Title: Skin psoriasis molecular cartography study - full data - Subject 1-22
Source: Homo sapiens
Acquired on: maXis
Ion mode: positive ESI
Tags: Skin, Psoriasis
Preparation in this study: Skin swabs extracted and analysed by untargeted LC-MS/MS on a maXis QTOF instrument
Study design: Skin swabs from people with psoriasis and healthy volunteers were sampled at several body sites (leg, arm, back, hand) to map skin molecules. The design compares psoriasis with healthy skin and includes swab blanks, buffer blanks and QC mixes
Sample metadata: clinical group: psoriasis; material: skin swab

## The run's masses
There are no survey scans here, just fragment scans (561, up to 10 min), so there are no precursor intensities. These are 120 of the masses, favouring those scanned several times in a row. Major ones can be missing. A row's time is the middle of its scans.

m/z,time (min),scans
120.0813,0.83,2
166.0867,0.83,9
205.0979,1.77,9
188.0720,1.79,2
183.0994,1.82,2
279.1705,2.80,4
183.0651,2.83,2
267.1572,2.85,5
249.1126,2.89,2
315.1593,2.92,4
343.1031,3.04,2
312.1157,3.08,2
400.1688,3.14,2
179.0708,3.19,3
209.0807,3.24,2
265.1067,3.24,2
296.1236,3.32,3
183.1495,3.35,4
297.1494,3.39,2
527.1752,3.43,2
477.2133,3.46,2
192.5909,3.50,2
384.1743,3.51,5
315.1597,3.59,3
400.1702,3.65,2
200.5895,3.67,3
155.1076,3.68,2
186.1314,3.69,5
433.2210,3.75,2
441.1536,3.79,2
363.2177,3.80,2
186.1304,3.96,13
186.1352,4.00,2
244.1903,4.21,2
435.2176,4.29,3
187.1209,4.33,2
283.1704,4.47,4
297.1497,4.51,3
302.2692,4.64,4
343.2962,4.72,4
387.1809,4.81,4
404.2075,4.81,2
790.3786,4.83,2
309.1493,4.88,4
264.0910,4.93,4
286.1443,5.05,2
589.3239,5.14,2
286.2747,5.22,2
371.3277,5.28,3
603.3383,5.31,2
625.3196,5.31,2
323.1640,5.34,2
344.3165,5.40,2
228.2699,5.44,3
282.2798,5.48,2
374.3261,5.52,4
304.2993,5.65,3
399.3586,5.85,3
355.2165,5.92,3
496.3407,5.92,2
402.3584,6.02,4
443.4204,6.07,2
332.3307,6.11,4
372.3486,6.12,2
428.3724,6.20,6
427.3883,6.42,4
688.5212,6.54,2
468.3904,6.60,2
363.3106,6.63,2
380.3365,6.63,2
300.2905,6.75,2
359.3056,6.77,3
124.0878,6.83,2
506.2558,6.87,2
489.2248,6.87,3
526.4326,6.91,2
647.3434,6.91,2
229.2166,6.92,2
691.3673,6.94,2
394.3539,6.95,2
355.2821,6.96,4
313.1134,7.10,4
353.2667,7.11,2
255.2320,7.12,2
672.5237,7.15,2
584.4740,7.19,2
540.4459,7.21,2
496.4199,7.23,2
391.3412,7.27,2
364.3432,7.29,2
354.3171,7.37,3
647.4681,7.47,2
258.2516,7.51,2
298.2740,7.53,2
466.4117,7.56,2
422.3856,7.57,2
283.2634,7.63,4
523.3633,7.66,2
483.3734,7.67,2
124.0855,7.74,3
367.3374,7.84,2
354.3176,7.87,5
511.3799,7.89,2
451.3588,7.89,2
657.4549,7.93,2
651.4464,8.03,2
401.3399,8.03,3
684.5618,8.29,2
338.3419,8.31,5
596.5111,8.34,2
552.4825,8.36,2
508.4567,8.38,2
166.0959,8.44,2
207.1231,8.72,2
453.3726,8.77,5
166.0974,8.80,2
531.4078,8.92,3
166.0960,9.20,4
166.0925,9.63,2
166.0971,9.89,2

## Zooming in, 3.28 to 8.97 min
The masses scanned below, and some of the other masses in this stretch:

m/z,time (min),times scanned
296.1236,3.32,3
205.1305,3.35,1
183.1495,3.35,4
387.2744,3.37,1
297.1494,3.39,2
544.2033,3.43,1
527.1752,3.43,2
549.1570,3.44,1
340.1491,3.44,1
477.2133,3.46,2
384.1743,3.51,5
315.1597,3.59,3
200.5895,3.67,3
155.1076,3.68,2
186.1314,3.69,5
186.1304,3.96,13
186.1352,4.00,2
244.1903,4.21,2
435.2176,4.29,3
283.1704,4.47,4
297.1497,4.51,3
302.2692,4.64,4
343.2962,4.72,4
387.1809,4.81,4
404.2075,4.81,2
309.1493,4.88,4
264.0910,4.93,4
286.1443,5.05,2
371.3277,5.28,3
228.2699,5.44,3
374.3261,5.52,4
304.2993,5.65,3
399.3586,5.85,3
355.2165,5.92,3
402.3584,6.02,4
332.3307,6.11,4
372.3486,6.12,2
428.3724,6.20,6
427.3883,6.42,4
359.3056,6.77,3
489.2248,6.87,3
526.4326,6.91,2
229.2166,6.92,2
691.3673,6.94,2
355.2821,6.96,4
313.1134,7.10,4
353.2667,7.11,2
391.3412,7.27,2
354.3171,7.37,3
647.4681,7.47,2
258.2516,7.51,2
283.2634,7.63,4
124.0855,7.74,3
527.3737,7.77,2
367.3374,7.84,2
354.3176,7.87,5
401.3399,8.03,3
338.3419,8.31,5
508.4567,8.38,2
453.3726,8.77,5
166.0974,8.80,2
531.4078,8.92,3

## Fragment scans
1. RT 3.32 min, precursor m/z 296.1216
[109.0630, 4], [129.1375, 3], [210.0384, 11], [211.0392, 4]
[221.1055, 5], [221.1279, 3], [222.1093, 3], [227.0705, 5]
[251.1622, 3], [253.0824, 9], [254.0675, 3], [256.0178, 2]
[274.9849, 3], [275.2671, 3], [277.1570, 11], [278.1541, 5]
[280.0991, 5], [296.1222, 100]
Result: Tentatively c1ccc2c(c1)N=C(N1CCNCC1)c1ccccc1S2 (C17H17N3S, [M+H]+).

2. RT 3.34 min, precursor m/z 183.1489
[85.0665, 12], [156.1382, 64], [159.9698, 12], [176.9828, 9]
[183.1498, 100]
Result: Ion C10H19N2O+, likely [M+H]+ of C10H18N2O; structure open. (p = 0.92).
Peak assignments: 183.1498: precursor; 156.1382: C9H18NO+ (HCN lost)

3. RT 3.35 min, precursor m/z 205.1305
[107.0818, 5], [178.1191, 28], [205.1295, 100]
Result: Elutes with scan 2, and the two masses fit one molecule, C10H18N2O, as [M+H]+ there and [M+Na]+ here. So this ion is probably C10H18N2NaO+.
Peak assignments: 205.1295: precursor; 178.1191: C9H17NNaO+ (HCN lost)

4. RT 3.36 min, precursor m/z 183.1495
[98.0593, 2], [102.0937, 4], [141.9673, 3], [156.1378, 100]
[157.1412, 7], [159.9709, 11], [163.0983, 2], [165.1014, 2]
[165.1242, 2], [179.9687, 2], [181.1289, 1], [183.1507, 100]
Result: Precursor loses HCN to 156.1378. Candidate ion formulas, none certain: C10H19N2O+, score 0.34. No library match.

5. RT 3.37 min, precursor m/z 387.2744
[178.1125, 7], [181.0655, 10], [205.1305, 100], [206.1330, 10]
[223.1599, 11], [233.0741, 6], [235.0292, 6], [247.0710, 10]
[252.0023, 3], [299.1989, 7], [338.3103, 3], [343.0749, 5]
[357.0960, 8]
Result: Appears at about the same time as scan 2, and the two masses fit one molecule, C10H18N2O, as [M+H]+ there and [2M+Na]+ here. So this ion is probably C20H36N4NaO2+.
Peak assignments: 299.1989: C18H28NaO2+ (C2H8N4 lost); 205.1305: C10H18N2NaO+; 181.0655: C13H9O+

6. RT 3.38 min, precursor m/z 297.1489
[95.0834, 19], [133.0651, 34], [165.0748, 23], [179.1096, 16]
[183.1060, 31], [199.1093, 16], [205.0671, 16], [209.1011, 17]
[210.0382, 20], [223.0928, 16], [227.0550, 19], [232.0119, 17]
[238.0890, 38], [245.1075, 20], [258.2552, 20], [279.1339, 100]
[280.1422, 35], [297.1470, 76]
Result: Best ion formula, uncertain: C19H21O3+. Much of the strong signal is not assigned to this ion.

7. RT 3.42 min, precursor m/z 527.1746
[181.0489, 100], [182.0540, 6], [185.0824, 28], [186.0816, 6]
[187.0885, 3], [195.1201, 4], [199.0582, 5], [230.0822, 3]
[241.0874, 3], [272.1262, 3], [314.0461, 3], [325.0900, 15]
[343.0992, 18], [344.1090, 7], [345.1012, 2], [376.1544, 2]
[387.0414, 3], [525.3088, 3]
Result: Ion C24H31O13+, likely [M+H]+ of C24H30O13; structure open. This scan alone may not settle the call. (p = 0.76).
Chance of each structure for C24H30O13 [M+H]+: COc1cc(C(=O)OCC2OC(Oc3cc(OC)c(OC)c(OC)c3)C(O)C(O)C2O)cc(OC)c1O: 0.17; other: 0.83
Peak assignments: 325.0900: C15H17O8+; 181.0489: C9H9O4+

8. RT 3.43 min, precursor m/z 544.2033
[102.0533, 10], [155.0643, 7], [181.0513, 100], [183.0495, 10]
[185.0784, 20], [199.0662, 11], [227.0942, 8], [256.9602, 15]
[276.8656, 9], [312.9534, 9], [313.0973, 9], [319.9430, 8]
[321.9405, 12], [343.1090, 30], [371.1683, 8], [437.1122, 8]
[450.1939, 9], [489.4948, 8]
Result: Appears at about the same time as scan 7, and together they fit one molecule, C24H30O13, as [M+H]+ there and [M+NH4]+ here. So this ion is probably C24H34NO13+.
Peak assignments: 371.1683: C18H27O8+; 183.0495: C5H11O7+; 181.0513: C12H7NO+•

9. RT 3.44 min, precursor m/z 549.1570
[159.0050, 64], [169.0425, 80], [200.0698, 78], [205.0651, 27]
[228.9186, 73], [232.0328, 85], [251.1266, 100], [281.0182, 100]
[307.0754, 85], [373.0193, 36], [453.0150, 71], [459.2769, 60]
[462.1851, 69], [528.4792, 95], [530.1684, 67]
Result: Appears at about the same time as scan 7, and together they fit one molecule, C24H30O13, as [M+H]+ there and [M+Na]+ here. So this ion is probably C24H30NaO13+.

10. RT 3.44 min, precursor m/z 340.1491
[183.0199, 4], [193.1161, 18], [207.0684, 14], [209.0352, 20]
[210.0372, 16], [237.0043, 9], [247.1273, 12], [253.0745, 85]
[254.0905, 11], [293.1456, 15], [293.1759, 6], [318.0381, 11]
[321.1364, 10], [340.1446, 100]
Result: Best ion formula, uncertain: C19H22N3OS+. This scan alone may not settle the call. Much of the strong signal is not assigned to this ion.

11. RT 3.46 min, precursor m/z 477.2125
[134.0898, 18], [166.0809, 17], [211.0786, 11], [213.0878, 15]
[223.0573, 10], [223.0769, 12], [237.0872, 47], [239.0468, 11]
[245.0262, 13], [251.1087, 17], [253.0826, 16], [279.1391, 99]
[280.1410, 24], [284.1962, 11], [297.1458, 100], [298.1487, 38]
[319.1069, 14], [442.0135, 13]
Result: The ion is C25H33O9+. This scan alone may not settle the call.

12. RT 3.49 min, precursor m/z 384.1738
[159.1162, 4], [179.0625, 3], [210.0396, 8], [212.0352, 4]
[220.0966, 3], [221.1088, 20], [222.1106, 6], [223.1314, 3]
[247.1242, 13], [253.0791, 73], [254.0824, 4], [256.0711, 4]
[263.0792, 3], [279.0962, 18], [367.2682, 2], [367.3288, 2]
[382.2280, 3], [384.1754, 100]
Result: Level 3: C21H25N3O2S | [M+H]+ | Quetiapine or isomer | OCCOCCN1CCN(C2=Nc3ccccc3Sc3ccccc32)CC1.
Peak assignments: 384.1754: precursor; 279.0962: C17H15N2S+; 253.0791: C15H13N2S+; 159.1162: C12H15+

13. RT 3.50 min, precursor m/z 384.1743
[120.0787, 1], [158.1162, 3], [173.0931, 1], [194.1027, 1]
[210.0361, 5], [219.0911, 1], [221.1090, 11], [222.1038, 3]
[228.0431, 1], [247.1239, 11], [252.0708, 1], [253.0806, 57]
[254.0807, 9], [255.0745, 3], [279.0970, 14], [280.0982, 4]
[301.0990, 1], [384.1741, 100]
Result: Quetiapine, C21H25N3O2S, [M+H]+, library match (level 2). SMILES OCCOCCN1CCN(C2=Nc3ccccc3Sc3ccccc32)CC1.
Peak assignments: 384.1741: precursor; 253.0806: C15H13N2S+; 247.1239: C17H15N2+; 221.1090: C12H17N2S+; 219.0911: C15H11N2+; 210.0361: C13H8NS+ (piece *C1=Nc2ccccc2Sc2ccccc21); 158.1162: C8H16NO2+

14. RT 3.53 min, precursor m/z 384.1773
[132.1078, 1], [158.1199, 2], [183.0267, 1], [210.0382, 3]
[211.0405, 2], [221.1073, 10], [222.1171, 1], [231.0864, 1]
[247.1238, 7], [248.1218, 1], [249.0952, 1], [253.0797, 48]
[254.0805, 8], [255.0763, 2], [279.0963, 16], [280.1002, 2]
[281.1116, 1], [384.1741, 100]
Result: Best structure, with high confidence: Quetiapine, OCCOCCN1CCN(C2=Nc3ccccc3Sc3ccccc32)CC1 (C21H25N3O2S, [M+H]+). (p = 0.92). Class: Benzothiazepines.
Chance of each structure for C21H25N3O2S [M+H]+: Quetiapine, OCCOCCN1CCN(C2=Nc3ccccc3Sc3ccccc32)CC1: 0.92; other: 0.08
Peak assignments: 384.1741: precursor; 279.0963: C17H15N2S+; 253.0797: C15H13N2S+; 247.1238: C17H15N2+; 221.1073: C15H13N2+; 210.0382: C13H8NS+ (piece *C1=Nc2ccccc2Sc2ccccc21)

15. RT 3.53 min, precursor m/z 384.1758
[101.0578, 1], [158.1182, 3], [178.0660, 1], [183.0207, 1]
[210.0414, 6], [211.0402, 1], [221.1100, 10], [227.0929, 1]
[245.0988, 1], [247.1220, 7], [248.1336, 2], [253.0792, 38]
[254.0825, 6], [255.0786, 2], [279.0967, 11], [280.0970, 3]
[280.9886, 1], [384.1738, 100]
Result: [M+H]+, C21H25N3O2S, S1c2ccccc2N=C(N2CCN(CCOCCO)CC2)c2ccccc21, Quetiapine [level 2].
Peak assignments: 384.1738: precursor; 279.0967: C17H15N2S+; 253.0792: C15H13N2S+; 247.1220: C17H15N2+; 221.1100: C12H17N2S+; 158.1182: C8H16NO2+

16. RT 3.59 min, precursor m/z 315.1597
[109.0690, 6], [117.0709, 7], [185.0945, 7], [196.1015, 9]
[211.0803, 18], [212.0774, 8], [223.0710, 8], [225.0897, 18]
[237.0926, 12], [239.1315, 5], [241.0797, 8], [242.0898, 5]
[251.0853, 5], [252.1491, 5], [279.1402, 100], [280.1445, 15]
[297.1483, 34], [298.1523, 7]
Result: The ion is C19H23O4+. This scan alone may not settle the call.

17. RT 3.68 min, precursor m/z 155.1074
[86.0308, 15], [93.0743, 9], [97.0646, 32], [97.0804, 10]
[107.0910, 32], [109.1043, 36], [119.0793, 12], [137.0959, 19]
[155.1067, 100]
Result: Best ion formula, uncertain: C9H15O2+.

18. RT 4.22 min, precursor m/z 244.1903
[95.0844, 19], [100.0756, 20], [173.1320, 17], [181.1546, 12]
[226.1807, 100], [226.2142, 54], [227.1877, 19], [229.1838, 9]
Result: Ion C13H26NO3+, likely [M+H]+ of C13H25NO3; structure open. (p = 0.92).
Chance of each structure for C13H25NO3 [M+H]+: 13-amino-13-oxotridecanoic acid, NC(=O)CCCCCCCCCCCC(=O)O (in silico): 0.09; N-Undecanoylglycine, CCCCCCCCCCC(=O)NCC(=O)O: 0.05; other: 0.86
Peak assignments: 226.1807: C13H24NO2+ (H2O lost); 173.1320: C13H17+; 100.0756: C5H10NO+; 95.0844: C7H11+

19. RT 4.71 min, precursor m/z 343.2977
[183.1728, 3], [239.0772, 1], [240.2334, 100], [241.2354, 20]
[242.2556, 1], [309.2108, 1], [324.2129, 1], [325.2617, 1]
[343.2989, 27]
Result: The ion is C19H39N2O3+. (p = 1.00).
Peak assignments: 343.2989: precursor; 240.2334: C15H30NO+

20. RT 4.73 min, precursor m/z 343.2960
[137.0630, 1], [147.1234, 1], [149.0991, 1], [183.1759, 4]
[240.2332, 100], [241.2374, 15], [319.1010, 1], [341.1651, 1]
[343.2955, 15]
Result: The ion is C19H39N2O3+. (p = 1.00).
Peak assignments: 343.2955: precursor; 240.2332: C15H30NO+

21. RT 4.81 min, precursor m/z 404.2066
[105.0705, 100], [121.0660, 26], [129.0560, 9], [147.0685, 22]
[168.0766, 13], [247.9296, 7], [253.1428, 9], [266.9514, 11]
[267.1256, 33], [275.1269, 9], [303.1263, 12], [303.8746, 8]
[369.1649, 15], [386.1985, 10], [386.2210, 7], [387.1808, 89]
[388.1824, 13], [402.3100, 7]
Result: The ion is C22H30NO6+. (p = 1.00).
Peak assignments: 387.1808: C22H27O6+ (NH3 lost); 386.1985: C22H28NO5+ (H2O lost); 303.1263: C20H17NO2+•; 275.1269: C16H19O4+; 267.1256: C17H17NO2+•; 253.1428: C14H21O4+; 105.0705: C8H9+

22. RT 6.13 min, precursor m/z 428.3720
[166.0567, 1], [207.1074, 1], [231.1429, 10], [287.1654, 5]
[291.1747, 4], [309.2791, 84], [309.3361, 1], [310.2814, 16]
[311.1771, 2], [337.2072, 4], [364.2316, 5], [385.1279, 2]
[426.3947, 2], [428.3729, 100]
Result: The ion is C25H50NO4+. (p = 0.95).
Peak assignments: 428.3729: precursor; 309.2791: C20H37O2+

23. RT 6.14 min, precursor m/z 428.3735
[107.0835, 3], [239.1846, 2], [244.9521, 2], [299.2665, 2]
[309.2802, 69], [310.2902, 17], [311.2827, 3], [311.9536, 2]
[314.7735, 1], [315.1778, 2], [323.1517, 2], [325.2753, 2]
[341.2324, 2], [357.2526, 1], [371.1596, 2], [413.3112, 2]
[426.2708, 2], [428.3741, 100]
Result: The ion is C25H50NO4+. (p = 0.94).
Peak assignments: 428.3741: precursor; 309.2802: C20H37O2+

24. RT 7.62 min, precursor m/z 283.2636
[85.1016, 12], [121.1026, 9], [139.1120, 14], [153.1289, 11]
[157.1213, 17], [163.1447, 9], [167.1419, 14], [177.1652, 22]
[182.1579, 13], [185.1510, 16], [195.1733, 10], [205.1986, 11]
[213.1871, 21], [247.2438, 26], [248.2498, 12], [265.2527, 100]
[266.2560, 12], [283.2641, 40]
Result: The ion is C18H35O2+. (p = 1.00).
Peak assignments: 283.2641: precursor; 265.2527: C18H33O+ (H2O lost); 195.1733: C13H23O+ (C5H12O lost); 167.1419: C11H19O+; 157.1213: C9H17O2+; 139.1120: C9H15O+; 85.1016: C6H13+

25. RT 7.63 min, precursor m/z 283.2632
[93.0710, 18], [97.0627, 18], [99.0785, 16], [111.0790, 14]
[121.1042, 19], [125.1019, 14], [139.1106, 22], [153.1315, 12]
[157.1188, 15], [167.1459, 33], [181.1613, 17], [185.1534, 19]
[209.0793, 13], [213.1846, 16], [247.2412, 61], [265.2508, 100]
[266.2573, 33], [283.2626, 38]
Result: The ion is C18H35O2+. (p = 1.00).
Peak assignments: 283.2626: precursor; 265.2508: C18H33O+ (H2O lost); 247.2412: C18H31+ (2 H2O lost); 213.1846: C13H25O2+ (C5H10 lost); 185.1534: C11H21O2+ (C7H14 lost); 139.1106: C9H15O+; 93.0710: C7H9+

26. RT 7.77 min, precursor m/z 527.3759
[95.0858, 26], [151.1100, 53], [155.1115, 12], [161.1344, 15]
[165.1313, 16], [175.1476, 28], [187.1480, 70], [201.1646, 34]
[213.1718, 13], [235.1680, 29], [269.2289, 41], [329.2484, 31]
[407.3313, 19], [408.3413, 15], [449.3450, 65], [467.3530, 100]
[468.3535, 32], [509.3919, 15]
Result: The ion is C33H51O5+. (p = 0.99).
Chance of each structure for C33H50O5 [M+H]+: COC(=O)C12CCC3(C)C(=CCC4C5(C)CCC(=O)C(C)(C)C5CCC43C)C1CC(C)(C)C(OC(C)=O)C2: 0.06; COC(=O)C12CCC(C)=C(C=CC34OC3(C)CCC3C(C)(C)C(OC(C)=O)CCC34C)C1CC(C)(C)CC2: 0.05; other: 0.89
Peak assignments: 467.3530: C31H47O3+ (C2H4O2 lost); 408.3413: C29H44O+•; 407.3313: C29H43O+; 329.2484: C22H33O2+; 235.1680: C15H23O2+; 201.1646: C15H21+; 187.1480: C14H19+; 175.1476: C13H19+; 95.0858: C7H11+

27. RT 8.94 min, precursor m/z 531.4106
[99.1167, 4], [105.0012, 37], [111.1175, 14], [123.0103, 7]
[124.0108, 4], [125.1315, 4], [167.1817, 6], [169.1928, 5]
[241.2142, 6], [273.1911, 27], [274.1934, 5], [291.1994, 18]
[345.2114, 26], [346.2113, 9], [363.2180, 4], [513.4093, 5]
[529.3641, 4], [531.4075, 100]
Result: Ion C30H59O5S+, likely [M+H]+ of C30H58O5S; structure open. (p = 0.94).
Chance of each structure for C30H58O5S [M+H]+: Didodecyl 3,3'-sulphinylbispropionate, CCCCCCCCCCCCOC(=O)CC[S+]([O-])CCC(=O)OCCCCCCCCCCCC: 0.21; CCCCCCCCCCCCOC(=O)CCSCCC(=O)OCCCCCCC(O)CCCCC: 0.12; other: 0.67
Peak assignments: 531.4075: precursor; 363.2180: C18H35O5S+; 345.2114: C18H33O4S+; 291.1994: C15H31O3S+; 241.2142: C15H29O2+; 125.1315: C9H17+; 123.0103: C3H7O3S+; 111.1175: C8H15+; 105.0012: C3H5O2S+; 99.1167: C7H15+

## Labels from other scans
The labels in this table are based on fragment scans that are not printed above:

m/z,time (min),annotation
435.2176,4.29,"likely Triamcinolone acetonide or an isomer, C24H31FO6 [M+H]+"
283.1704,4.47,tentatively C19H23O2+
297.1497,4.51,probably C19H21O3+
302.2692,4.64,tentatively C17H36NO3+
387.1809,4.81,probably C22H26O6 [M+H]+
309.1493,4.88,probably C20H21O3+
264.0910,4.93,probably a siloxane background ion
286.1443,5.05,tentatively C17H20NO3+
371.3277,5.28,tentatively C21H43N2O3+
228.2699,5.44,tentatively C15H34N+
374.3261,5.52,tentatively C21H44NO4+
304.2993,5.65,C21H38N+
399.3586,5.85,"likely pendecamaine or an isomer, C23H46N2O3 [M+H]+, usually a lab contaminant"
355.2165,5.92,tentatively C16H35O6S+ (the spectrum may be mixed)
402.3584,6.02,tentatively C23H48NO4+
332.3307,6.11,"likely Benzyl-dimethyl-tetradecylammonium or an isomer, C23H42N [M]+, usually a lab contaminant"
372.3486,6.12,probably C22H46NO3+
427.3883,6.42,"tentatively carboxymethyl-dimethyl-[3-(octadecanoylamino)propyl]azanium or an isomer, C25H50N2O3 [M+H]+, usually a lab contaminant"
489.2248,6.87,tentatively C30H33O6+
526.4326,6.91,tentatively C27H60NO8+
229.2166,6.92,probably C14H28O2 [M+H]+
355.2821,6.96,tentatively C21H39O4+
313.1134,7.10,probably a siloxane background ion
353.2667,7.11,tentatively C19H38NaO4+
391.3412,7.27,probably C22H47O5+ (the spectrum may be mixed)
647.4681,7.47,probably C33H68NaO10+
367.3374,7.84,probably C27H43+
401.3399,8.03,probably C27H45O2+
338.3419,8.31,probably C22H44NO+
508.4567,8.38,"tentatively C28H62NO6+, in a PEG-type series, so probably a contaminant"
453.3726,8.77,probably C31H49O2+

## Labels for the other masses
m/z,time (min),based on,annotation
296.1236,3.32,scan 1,"tentatively c1ccc2c(c1)N=C(N1CCNCC1)c1ccccc1S2, C17H17N3S [M+H]+"
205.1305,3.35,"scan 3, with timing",probably [M+Na]+ of the molecule that gives 183.1495 (C10H18N2O)
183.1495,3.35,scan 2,probably C10H18N2O [M+H]+
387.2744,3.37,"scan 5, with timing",probably [2M+Na]+ of the molecule that gives 183.1495 (C10H18N2O)
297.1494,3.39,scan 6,tentatively C19H21O3+ (the spectrum may be mixed)
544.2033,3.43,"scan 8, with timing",probably [M+NH4]+ of the molecule that gives 527.1752 (C24H30O13)
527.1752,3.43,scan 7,probably C24H30O13 [M+H]+
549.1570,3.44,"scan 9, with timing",probably [M+Na]+ of the molecule that gives 527.1752 (C24H30O13)
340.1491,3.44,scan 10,tentatively C19H22N3OS+ (the spectrum may be mixed)
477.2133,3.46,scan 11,probably C25H33O9+
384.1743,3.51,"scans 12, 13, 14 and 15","putatively Quetiapine, C21H25N3O2S [M+H]+"
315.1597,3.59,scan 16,probably C19H23O4+
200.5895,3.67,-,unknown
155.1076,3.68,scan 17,tentatively C9H15O2+
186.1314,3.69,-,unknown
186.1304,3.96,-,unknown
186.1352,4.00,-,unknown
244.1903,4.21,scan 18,probably C13H25NO3 [M+H]+
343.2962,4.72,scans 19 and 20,C19H39N2O3+
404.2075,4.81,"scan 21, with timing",probably [M+NH4]+ of the molecule that gives 387.1809 (C22H26O6)
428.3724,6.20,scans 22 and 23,C25H50NO4+
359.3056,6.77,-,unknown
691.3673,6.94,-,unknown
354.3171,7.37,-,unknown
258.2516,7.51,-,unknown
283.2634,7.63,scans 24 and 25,C18H35O2+
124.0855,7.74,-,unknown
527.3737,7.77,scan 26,C33H51O5+
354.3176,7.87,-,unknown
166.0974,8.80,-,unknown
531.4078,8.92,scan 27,probably C30H58O5S [M+H]+

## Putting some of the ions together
- At 3.35 min, 3 masses probably come from one molecule, C10H18N2O: 183.1495 [M+H]+, 205.1305 [M+Na]+ and 387.2744 [2M+Na]+.
- At 3.43 min, 3 masses probably come from one molecule, C24H30O13: 527.1752 [M+H]+, 549.1570 [M+Na]+ and 544.2033 [M+NH4]+.
- At 4.81 min, 2 masses probably come from one molecule, C22H26O6: 387.1809 [M+H]+ and 404.2075 [M+NH4]+.